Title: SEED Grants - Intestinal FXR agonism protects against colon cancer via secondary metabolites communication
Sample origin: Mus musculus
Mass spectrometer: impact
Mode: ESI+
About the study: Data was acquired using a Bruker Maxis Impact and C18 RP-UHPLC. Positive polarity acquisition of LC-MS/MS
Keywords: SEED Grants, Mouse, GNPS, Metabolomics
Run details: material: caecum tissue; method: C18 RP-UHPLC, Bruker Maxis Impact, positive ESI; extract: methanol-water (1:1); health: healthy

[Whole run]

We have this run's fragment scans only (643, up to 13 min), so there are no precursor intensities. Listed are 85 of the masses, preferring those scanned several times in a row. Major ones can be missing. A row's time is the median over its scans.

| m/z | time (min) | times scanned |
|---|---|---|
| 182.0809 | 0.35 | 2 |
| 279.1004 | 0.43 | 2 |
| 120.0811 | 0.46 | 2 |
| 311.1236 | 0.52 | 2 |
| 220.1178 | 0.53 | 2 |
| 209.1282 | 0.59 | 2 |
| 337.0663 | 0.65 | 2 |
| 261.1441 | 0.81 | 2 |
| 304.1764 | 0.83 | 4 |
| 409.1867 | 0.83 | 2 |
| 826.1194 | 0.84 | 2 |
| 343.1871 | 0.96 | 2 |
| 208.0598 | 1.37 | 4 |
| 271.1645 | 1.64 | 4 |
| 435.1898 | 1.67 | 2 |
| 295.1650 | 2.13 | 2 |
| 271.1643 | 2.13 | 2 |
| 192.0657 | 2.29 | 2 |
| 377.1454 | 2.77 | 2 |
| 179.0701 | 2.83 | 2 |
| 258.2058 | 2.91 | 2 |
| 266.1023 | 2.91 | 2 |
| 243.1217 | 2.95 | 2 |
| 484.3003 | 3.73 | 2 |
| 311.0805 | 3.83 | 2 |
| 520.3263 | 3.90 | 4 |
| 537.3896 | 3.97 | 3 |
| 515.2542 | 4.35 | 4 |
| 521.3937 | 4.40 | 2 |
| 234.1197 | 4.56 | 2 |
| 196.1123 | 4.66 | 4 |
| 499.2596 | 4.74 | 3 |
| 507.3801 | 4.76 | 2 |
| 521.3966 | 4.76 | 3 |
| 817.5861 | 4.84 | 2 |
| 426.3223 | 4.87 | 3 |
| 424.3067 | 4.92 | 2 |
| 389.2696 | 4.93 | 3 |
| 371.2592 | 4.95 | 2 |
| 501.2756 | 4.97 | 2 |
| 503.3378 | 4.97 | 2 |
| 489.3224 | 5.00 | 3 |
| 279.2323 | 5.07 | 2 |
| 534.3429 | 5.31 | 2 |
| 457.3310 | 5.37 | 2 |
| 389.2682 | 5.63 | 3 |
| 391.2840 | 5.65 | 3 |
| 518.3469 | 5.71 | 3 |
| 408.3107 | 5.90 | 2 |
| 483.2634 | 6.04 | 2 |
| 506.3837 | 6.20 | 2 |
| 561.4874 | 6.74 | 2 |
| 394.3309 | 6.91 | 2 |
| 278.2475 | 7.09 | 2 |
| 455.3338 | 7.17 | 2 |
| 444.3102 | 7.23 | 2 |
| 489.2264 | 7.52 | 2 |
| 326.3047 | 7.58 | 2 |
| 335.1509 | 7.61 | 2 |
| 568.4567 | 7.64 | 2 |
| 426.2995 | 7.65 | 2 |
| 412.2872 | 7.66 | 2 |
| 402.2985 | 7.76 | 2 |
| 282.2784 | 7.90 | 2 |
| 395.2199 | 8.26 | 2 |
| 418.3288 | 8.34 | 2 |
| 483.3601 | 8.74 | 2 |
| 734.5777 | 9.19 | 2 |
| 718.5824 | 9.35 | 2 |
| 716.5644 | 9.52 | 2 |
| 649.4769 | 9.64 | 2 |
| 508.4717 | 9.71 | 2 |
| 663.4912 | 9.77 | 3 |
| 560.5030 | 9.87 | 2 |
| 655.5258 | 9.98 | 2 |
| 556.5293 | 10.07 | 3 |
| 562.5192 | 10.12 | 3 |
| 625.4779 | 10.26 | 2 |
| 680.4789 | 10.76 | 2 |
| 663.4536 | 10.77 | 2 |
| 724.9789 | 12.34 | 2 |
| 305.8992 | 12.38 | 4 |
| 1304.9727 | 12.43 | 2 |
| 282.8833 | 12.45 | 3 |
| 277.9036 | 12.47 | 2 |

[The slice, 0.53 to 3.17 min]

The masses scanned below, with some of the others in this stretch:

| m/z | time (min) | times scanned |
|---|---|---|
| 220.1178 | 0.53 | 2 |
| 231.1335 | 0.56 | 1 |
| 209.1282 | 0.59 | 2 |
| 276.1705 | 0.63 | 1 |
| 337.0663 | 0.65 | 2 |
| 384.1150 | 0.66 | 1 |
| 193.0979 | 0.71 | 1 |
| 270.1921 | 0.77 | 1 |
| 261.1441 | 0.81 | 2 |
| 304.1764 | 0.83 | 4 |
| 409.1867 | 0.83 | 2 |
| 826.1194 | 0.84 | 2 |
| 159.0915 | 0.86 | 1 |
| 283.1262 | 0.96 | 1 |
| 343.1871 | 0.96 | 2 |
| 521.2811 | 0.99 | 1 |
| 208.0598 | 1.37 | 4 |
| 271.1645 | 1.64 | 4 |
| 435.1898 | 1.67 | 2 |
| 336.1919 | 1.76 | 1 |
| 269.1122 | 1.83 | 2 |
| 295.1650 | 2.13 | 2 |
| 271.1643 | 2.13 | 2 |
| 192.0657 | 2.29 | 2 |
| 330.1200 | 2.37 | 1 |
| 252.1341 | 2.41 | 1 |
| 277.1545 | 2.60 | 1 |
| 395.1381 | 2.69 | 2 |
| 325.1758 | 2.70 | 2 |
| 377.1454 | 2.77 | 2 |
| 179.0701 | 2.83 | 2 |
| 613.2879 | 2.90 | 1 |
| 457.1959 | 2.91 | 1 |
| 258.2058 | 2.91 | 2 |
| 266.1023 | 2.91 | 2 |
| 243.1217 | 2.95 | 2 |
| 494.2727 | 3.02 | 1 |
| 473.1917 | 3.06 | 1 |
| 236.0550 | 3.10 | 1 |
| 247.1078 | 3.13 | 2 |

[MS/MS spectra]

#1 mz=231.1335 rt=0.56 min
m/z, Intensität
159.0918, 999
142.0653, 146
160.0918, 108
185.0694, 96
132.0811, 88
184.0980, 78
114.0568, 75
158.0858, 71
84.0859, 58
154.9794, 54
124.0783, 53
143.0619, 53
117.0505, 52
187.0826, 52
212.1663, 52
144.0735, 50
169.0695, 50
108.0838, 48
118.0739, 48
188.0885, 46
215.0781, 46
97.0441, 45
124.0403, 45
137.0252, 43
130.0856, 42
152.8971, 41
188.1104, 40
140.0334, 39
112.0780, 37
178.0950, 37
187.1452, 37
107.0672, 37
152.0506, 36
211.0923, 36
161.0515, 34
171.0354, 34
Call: Tentative composition C10H19N2O4+.
Assigned peaks: 124.0403: C6H6NO2+; 130.0856: C6H12NO2+ (loss of C4H7NO2); 132.0811: C9H10N+; 142.0653: C10H8N+; 159.0918: C10H11N2+

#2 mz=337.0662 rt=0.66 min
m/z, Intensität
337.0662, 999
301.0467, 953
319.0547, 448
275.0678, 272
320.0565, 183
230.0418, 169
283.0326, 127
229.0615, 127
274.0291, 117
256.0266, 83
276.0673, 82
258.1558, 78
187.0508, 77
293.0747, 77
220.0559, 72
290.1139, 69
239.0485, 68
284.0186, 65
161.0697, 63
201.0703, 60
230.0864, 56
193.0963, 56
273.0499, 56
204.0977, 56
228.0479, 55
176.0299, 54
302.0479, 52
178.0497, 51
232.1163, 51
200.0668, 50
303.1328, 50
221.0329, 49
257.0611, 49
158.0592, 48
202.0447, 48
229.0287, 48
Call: Tentative composition C14H13N2O8+.
Assigned peaks: 158.0592: C10H8NO+ (loss of C4H5NO7); 178.0497: C9H8NO3+ (loss of C5H5NO5); 187.0508: C10H7N2O2+ (loss of C4H6O6); 229.0615: C12H9N2O3+ (loss of C2H4O5); 230.0418: C9H10O7+•; 273.0499: C13H9N2O5+ (loss of CH2O2 + H2O); 275.0678: C13H11N2O5+ (loss of CH2O3); 283.0326: C11H9NO8+•; 301.0467: C14H9N2O6+ (loss of 2 H2O); 319.0547: C14H11N2O7+ (loss of H2O); 337.0662: C14H13N2O8+ (precursor)

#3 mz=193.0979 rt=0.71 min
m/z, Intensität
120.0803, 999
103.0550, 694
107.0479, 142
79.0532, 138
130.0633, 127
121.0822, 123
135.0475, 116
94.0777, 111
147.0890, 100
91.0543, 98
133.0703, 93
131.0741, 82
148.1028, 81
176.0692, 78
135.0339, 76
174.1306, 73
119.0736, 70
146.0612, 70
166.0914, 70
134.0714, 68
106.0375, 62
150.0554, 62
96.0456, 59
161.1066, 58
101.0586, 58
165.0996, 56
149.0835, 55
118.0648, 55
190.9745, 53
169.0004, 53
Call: C10H13N2O2+; most likely C10H12N2O2 as [M+H]+. No structure assigned. A better scan would help confirm this.
Chance of each structure for C10H12N2O2 [M+H]+: 2-(aminomethylideneamino)-3-phenylpropanoic acid, NC=NC(Cc1ccccc1)C(=O)O, p=33%; not listed, p=67%
Assigned peaks: 91.0543: C7H7+ (loss of C3H6N2O2); 103.0550: C8H7+ (loss of C2H6N2O2); 118.0648: C8H8N+ (loss of C2H5NO2); 120.0803: C8H10N+ (loss of C2H3NO2); 150.0554: C8H8NO2+ (loss of C2H5N)

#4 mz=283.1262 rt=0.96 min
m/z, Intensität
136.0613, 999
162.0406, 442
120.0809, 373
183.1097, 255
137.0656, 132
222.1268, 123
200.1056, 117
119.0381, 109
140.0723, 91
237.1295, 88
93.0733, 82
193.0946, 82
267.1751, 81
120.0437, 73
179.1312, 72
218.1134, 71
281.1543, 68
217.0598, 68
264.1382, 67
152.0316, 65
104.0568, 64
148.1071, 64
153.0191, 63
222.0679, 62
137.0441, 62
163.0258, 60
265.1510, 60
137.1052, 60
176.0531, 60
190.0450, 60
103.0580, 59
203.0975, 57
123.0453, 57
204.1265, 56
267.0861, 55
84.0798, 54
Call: [M+Na]+ of C11H20N2O5; a weak lead is gamma-Glutamylleucine, CC(C)CC(NC(=O)CCC(N)C(=O)O)C(=O)O or something close to it. Class: Carboxylic acids and derivatives. This ion alone may not settle the call.
Assigned peaks: 120.0437: C7H6NO+; 120.0809: C8H10N+; 136.0613: C4H10NO4+ (loss of C7H10NNaO); 137.0441: C4H9O5+ (loss of C7H11N2Na); 137.1052: C6H14N2Na+ (loss of C5H6O5); 152.0316: C5H7NNaO3+ (loss of C6H13NO2); 153.0191: C7H5O4+; 162.0406: C5H8NO5+ (loss of C6H12NNa); 176.0531: C4H11NNaO5+ (loss of C7H9N); 183.1097: C7H16N2NaO2+ (loss of C4H4O3); 193.0946: C8H14N2NaO2+ (loss of C3H6O3)

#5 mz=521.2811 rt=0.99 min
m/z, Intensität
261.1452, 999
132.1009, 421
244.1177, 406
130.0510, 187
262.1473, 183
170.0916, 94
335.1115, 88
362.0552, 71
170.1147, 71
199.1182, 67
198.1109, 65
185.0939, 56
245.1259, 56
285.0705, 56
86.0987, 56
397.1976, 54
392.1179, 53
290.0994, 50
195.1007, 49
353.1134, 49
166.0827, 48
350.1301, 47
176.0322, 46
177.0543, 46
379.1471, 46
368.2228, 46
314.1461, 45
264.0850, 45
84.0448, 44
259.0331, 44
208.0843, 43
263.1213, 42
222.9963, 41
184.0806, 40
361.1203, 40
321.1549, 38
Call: Elutes with scan 4, and the two masses fit one molecule, C11H20N2O5, as [M+Na]+ there and [2M+H]+ here. That would make the ion C22H41N4O10+.
Assigned peaks: 84.0448: C4H6NO+; 166.0827: C4H12N3O4+; 170.0916: C7H12N3O2+; 177.0543: C10H9O3+; 199.1182: C8H15N4O2+; 244.1177: C11H18NO5+; 261.1452: C11H21N2O5+; 285.0705: C11H13N2O7+; 290.0994: C10H16N3O7+; 314.1461: C11H24NO9+; 379.1471: C13H23N4O9+ (loss of C9H18O); 397.1976: C19H29N2O7+

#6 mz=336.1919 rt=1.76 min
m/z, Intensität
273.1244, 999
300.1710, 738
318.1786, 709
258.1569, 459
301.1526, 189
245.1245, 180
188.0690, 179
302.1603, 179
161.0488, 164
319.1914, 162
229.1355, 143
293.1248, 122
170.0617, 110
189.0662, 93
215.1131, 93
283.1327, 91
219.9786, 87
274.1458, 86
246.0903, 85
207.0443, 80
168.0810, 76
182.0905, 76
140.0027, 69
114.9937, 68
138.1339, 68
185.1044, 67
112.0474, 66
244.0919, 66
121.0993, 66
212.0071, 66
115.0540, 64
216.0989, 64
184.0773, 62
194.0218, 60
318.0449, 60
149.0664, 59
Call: C17H26N3O4+; most likely C17H25N3O4 as [M+H]+. No structure assigned.
Chance of each structure for C17H25N3O4 [M+H]+: CCCN1C2c3cccc(=O)n3CC1C(O)(CO)C2C(=O)N(C)C (in silico), p=7%; CCCN1C2Cn3c(cccc3=O)C1C(O)(C(=O)N(C)C)C2CO (in silico), p=6%; not listed, p=87%
Assigned peaks: 115.0540: C9H7+; 168.0810: C12H10N+; 189.0662: C10H9N2O2+ (loss of C7H17NO2); 216.0989: C8H14N3O4+ (loss of C9H12); 273.1244: C15H17N2O3+; 300.1710: C17H22N3O2+ (loss of 2 H2O)

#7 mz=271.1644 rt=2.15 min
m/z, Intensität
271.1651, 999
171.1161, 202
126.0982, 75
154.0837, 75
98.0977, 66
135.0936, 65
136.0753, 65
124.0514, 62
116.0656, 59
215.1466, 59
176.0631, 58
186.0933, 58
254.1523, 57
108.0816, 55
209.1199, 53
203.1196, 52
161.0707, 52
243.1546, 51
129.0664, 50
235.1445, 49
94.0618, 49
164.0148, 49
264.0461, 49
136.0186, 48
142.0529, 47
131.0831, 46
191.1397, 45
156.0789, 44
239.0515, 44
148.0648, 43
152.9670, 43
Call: Mass differences fit 2 H2O to 235.1445. Fragments with one fitting formula: 108.0816 C7H10N+.

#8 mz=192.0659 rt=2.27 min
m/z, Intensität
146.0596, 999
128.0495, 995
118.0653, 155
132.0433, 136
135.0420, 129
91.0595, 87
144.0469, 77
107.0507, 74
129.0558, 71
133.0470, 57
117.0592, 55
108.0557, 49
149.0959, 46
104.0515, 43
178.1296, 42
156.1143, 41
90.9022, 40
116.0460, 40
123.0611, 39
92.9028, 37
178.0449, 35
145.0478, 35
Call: Likely (2-oxo-2,3-dihydro-1H-indol-3-yl)acetic acid, O=C(O)CC1C(O)=Nc2ccccc21 (C10H9NO3, [M+H]+). A better scan would help confirm this.
Chance of each structure for C10H9NO3 [M+H]+: (2-oxo-2,3-dihydro-1H-indol-3-yl)acetic acid, O=C(O)CC1C(O)=Nc2ccccc21, p=82%; not listed, p=18%
Assigned peaks: 118.0653: C8H8N+ (loss of C2H2O3); 128.0495: C9H6N+ (loss of CH2O2 + H2O); 146.0596: C9H8NO+ (loss of CH2O2)

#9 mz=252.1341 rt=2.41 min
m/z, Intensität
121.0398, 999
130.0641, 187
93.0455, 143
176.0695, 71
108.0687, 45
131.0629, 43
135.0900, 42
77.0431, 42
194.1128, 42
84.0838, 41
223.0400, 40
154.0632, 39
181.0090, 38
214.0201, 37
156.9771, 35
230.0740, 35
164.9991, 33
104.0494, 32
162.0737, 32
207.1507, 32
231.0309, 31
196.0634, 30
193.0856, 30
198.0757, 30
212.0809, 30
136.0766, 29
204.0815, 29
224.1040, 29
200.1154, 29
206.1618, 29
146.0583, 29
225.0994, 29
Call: Tentative composition C12H18N3O3+.
Assigned peaks: 93.0455: C5H5N2+ (loss of C7H13NO3); 121.0398: C6H5N2O+ (loss of C6H13NO2)

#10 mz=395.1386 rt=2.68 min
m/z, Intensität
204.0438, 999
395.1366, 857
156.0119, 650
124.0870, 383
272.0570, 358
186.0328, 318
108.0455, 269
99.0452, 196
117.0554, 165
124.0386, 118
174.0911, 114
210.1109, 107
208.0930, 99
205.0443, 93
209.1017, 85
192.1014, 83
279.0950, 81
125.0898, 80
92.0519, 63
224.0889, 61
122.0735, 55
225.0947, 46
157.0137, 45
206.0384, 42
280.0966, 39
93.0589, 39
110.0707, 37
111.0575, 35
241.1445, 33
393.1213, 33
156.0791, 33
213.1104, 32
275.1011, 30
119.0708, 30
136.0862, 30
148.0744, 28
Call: C17H23N4O5S+; most likely C17H22N4O5S as [M+H]+. No structure assigned.
Chance of each structure for C17H22N4O5S [M+H]+: Cc1cc(C)nc(NS(=O)(=O)c2ccc(NC3CC(O)C(CO)O3)cc2)n1 (in silico), p=17%; not listed, p=83%
Assigned peaks: 117.0554: C5H9O3+; 124.0386: C6H6NO2+; 124.0870: C6H10N3+; 156.0119: C6H6NO2S+; 174.0911: C11H12NO+; 186.0328: C6H8N3O2S+; 192.1014: C11H14NO2+; 206.0384: C9H8N3OS+ (loss of C8H15NO4); 208.0930: C6H14N3O5+ (loss of C11H9NS); 210.1109: C9H14N4O2+•; 225.0947: C12H17O2S+ (loss of C5H6N4O3); 272.0570: C9H12N4O4S+•; 395.1366: C17H23N4O5S+ (precursor)

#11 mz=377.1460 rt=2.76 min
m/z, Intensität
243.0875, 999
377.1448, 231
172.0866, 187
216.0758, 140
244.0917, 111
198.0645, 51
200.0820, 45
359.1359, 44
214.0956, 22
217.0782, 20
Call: Putatively Riboflavin (C17H20N4O6, [M+H]+): Cc1cc2nc3c(=O)[nH]c(=O)nc-3n(CC(O)C(O)C(O)CO)c2cc1C.
Assigned peaks: 172.0866: C10H10N3+; 200.0820: C11H10N3O+ (loss of C6H11NO5); 359.1359: C17H19N4O5+ (loss of H2O); 377.1448: C17H21N4O6+ (precursor)

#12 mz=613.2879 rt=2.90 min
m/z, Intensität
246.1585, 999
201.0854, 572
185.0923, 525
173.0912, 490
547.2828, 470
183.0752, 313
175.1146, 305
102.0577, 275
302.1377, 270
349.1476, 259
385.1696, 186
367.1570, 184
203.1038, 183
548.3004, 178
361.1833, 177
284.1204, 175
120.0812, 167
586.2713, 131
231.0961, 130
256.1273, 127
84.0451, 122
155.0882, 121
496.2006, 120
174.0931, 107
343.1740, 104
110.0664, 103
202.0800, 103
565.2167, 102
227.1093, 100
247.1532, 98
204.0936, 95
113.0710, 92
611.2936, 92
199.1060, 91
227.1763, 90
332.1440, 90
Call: Fragments with one fitting formula: 120.0812 C8H10N+, 113.0710 C5H9N2O+, 84.0451 C4H6NO+.

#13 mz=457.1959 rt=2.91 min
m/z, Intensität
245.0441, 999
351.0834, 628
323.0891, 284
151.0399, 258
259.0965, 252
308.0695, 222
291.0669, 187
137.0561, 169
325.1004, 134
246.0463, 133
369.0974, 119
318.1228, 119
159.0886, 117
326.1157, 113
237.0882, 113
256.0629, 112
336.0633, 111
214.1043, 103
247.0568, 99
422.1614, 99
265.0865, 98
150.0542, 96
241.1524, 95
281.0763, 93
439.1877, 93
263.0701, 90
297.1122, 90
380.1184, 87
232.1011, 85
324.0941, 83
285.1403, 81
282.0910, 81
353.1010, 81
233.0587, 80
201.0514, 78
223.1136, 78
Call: Tentative composition C24H29N2O7+.
Assigned peaks: 137.0561: C3H9N2O4+; 150.0542: C8H8NO2+; 151.0399: C8H7O3+; 201.0514: C7H9N2O5+; 233.0587: C16H9O2+; 237.0882: C11H13N2O4+; 245.0441: C13H9O5+; 247.0568: C8H11N2O7+; 259.0965: C15H15O4+ (loss of C9H14N2O3); 263.0701: C17H11O3+ (loss of C7H18N2O4); 265.0865: C17H13O3+ (loss of C7H16N2O4); 281.0763: C12H13N2O6+ (loss of C12H16O); 297.1122: C18H17O4+ (loss of C6H12N2O3); 308.0695: C18H12O5+•; 318.1228: C16H18N2O5+•; 323.0891: C14H15N2O7+ (loss of C10H14); 326.1157: C19H18O5+•; 353.1010: C20H17O6+ (loss of C4H12N2O); 369.0974: C20H17O7+ (loss of C4H12N2); 422.1614: C24H24NO6+ (loss of H2O + NH3); 439.1877: C24H27N2O6+ (loss of H2O)

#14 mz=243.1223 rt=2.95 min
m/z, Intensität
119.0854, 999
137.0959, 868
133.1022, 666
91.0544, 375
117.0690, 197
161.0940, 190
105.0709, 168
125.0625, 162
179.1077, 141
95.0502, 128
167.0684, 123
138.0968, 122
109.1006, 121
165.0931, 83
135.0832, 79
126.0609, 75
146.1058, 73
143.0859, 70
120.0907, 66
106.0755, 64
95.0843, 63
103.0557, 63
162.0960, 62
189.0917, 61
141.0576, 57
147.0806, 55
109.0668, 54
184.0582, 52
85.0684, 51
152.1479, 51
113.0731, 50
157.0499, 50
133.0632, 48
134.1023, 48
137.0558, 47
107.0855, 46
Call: Composition C12H19O5+; not identified further. This ion alone may not settle the call.
Assigned peaks: 91.0544: C7H7+ (loss of C5H12O5); 105.0709: C8H9+ (loss of C4H10O5); 107.0855: C8H11+ (loss of C4H8O5); 109.1006: C8H13+ (loss of C4H6O5); 117.0690: C9H9+; 119.0854: C9H11+ (loss of C3H8O5); 133.1022: C10H13+ (loss of C2H6O5); 137.0959: C9H13O+ (loss of C3H6O4); 143.0859: C11H11+; 147.0806: C10H11O+; 157.0499: C7H9O4+ (loss of C5H10O); 179.1077: C11H15O2+ (loss of CH2O2 + H2O); 189.0917: C12H13O2+ (loss of 3 H2O)

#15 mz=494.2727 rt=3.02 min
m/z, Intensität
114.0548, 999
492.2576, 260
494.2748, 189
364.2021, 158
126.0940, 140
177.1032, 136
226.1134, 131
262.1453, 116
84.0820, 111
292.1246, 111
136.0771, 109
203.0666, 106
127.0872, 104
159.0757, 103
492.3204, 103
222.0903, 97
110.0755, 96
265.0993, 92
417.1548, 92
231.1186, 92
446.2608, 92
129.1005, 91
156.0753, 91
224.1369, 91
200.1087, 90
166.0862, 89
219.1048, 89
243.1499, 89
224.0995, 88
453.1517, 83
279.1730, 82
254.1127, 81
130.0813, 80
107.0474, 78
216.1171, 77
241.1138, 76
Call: Fragments with one fitting formula: 127.0872 C6H11N2O+, 114.0548 C5H8NO2+.

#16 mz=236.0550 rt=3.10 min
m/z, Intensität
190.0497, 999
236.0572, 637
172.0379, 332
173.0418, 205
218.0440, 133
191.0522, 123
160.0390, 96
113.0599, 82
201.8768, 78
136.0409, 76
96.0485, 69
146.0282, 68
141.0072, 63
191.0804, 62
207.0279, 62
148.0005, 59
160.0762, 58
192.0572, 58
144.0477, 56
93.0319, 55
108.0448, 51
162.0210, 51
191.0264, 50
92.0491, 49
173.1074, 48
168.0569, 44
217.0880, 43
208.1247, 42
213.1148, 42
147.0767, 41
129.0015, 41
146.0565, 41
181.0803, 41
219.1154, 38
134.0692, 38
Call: Mass differences fit H2O to 218.0440, CH2O2 to 190.0497. Fragments with one fitting formula: 113.0599 C6H9O2+, 108.0448 C6H6NO+.

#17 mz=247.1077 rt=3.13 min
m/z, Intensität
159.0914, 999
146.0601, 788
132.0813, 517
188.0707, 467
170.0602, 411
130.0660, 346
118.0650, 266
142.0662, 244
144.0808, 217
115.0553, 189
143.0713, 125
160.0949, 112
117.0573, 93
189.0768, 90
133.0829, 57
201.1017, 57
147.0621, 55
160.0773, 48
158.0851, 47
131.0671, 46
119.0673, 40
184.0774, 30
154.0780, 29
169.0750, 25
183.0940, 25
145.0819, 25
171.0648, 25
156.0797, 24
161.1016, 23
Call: N-Acetyltryptophan, C13H14N2O3, [M+H]+, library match (level 2). SMILES OC(C)=NC(Cc1c[nH]c2ccccc12)C(=O)O.
Assigned peaks: 118.0650: C8H8N+ (loss of C5H7NO3); 130.0660: C9H8N+ indolylmethyl (quinolinium); 132.0813: C9H10N+ (loss of C4H5NO3); 142.0662: C10H8N+ (loss of C3H7NO3); 143.0713: C7H11O3+ (loss of C6H4N2); 144.0808: C10H10N+ (loss of C3H5NO3); 146.0601: C9H8NO+ (loss of C4H7NO2); 159.0914: C10H11N2+ tryptophan immonium; 170.0602: C11H8NO+ (loss of C2H7NO2); 188.0707: C11H10NO2+ (loss of C2H5NO); 201.1017: C12H13N2O+ (loss of CH2O2)

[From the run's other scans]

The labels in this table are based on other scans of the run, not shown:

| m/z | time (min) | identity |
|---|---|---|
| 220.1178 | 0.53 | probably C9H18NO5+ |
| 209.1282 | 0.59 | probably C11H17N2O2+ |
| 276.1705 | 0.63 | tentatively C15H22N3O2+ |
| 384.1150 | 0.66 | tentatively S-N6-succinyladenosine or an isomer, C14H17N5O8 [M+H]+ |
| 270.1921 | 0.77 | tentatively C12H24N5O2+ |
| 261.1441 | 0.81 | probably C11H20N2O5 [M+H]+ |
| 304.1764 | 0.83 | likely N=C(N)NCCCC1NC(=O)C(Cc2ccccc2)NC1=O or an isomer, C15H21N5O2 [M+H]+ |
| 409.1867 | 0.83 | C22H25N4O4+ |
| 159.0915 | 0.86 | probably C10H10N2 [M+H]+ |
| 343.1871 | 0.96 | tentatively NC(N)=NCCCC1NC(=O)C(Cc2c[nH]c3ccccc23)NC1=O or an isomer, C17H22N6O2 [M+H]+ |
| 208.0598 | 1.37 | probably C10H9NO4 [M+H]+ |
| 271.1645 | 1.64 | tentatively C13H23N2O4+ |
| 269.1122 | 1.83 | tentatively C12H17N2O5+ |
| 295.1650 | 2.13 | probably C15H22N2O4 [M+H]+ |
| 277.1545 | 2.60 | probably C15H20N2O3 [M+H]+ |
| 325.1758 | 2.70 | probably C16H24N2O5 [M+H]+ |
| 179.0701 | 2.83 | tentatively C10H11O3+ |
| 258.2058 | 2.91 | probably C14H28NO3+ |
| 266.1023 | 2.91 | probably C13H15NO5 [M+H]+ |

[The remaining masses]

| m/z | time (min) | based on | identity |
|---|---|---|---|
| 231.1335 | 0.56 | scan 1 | tentatively C10H19N2O4+ |
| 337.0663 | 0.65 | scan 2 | tentatively C14H13N2O8+ |
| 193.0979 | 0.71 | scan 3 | probably C10H12N2O2 [M+H]+ |
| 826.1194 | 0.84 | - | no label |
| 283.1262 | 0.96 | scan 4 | tentatively gamma-Glutamylleucine or an isomer, C11H20N2O5 [M+Na]+ |
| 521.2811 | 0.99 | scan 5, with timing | probably [2M+H]+ of the molecule that gives 283.1262 (tentatively gamma-Glutamylleucine or an isomer) |
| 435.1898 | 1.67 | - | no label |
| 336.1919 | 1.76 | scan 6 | probably C17H25N3O4 [M+H]+ |
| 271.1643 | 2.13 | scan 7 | no label |
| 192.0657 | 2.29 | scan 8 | likely (2-oxo-2,3-dihydro-1H-indol-3-yl)acetic acid, C10H9NO3 [M+H]+ |
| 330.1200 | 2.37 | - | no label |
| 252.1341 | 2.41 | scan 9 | tentatively C12H18N3O3+ |
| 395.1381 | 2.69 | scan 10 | probably C17H22N4O5S [M+H]+ |
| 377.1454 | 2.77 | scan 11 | putatively Riboflavin, C17H20N4O6 [M+H]+ |
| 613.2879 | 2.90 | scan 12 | no label |
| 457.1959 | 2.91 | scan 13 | tentatively C24H29N2O7+ |
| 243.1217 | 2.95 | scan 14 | probably C12H19O5+ |
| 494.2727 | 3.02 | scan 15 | no label |
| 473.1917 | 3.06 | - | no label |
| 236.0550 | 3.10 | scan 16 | no label |
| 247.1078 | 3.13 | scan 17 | putatively N-Acetyltryptophan, C13H14N2O3 [M+H]+ |

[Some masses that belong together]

- At 0.96 min, 2 masses probably come from one molecule, tentatively gamma-Glutamylleucine or an isomer (C11H20N2O5): 283.1262 [M+Na]+ and 521.2811 [2M+H]+.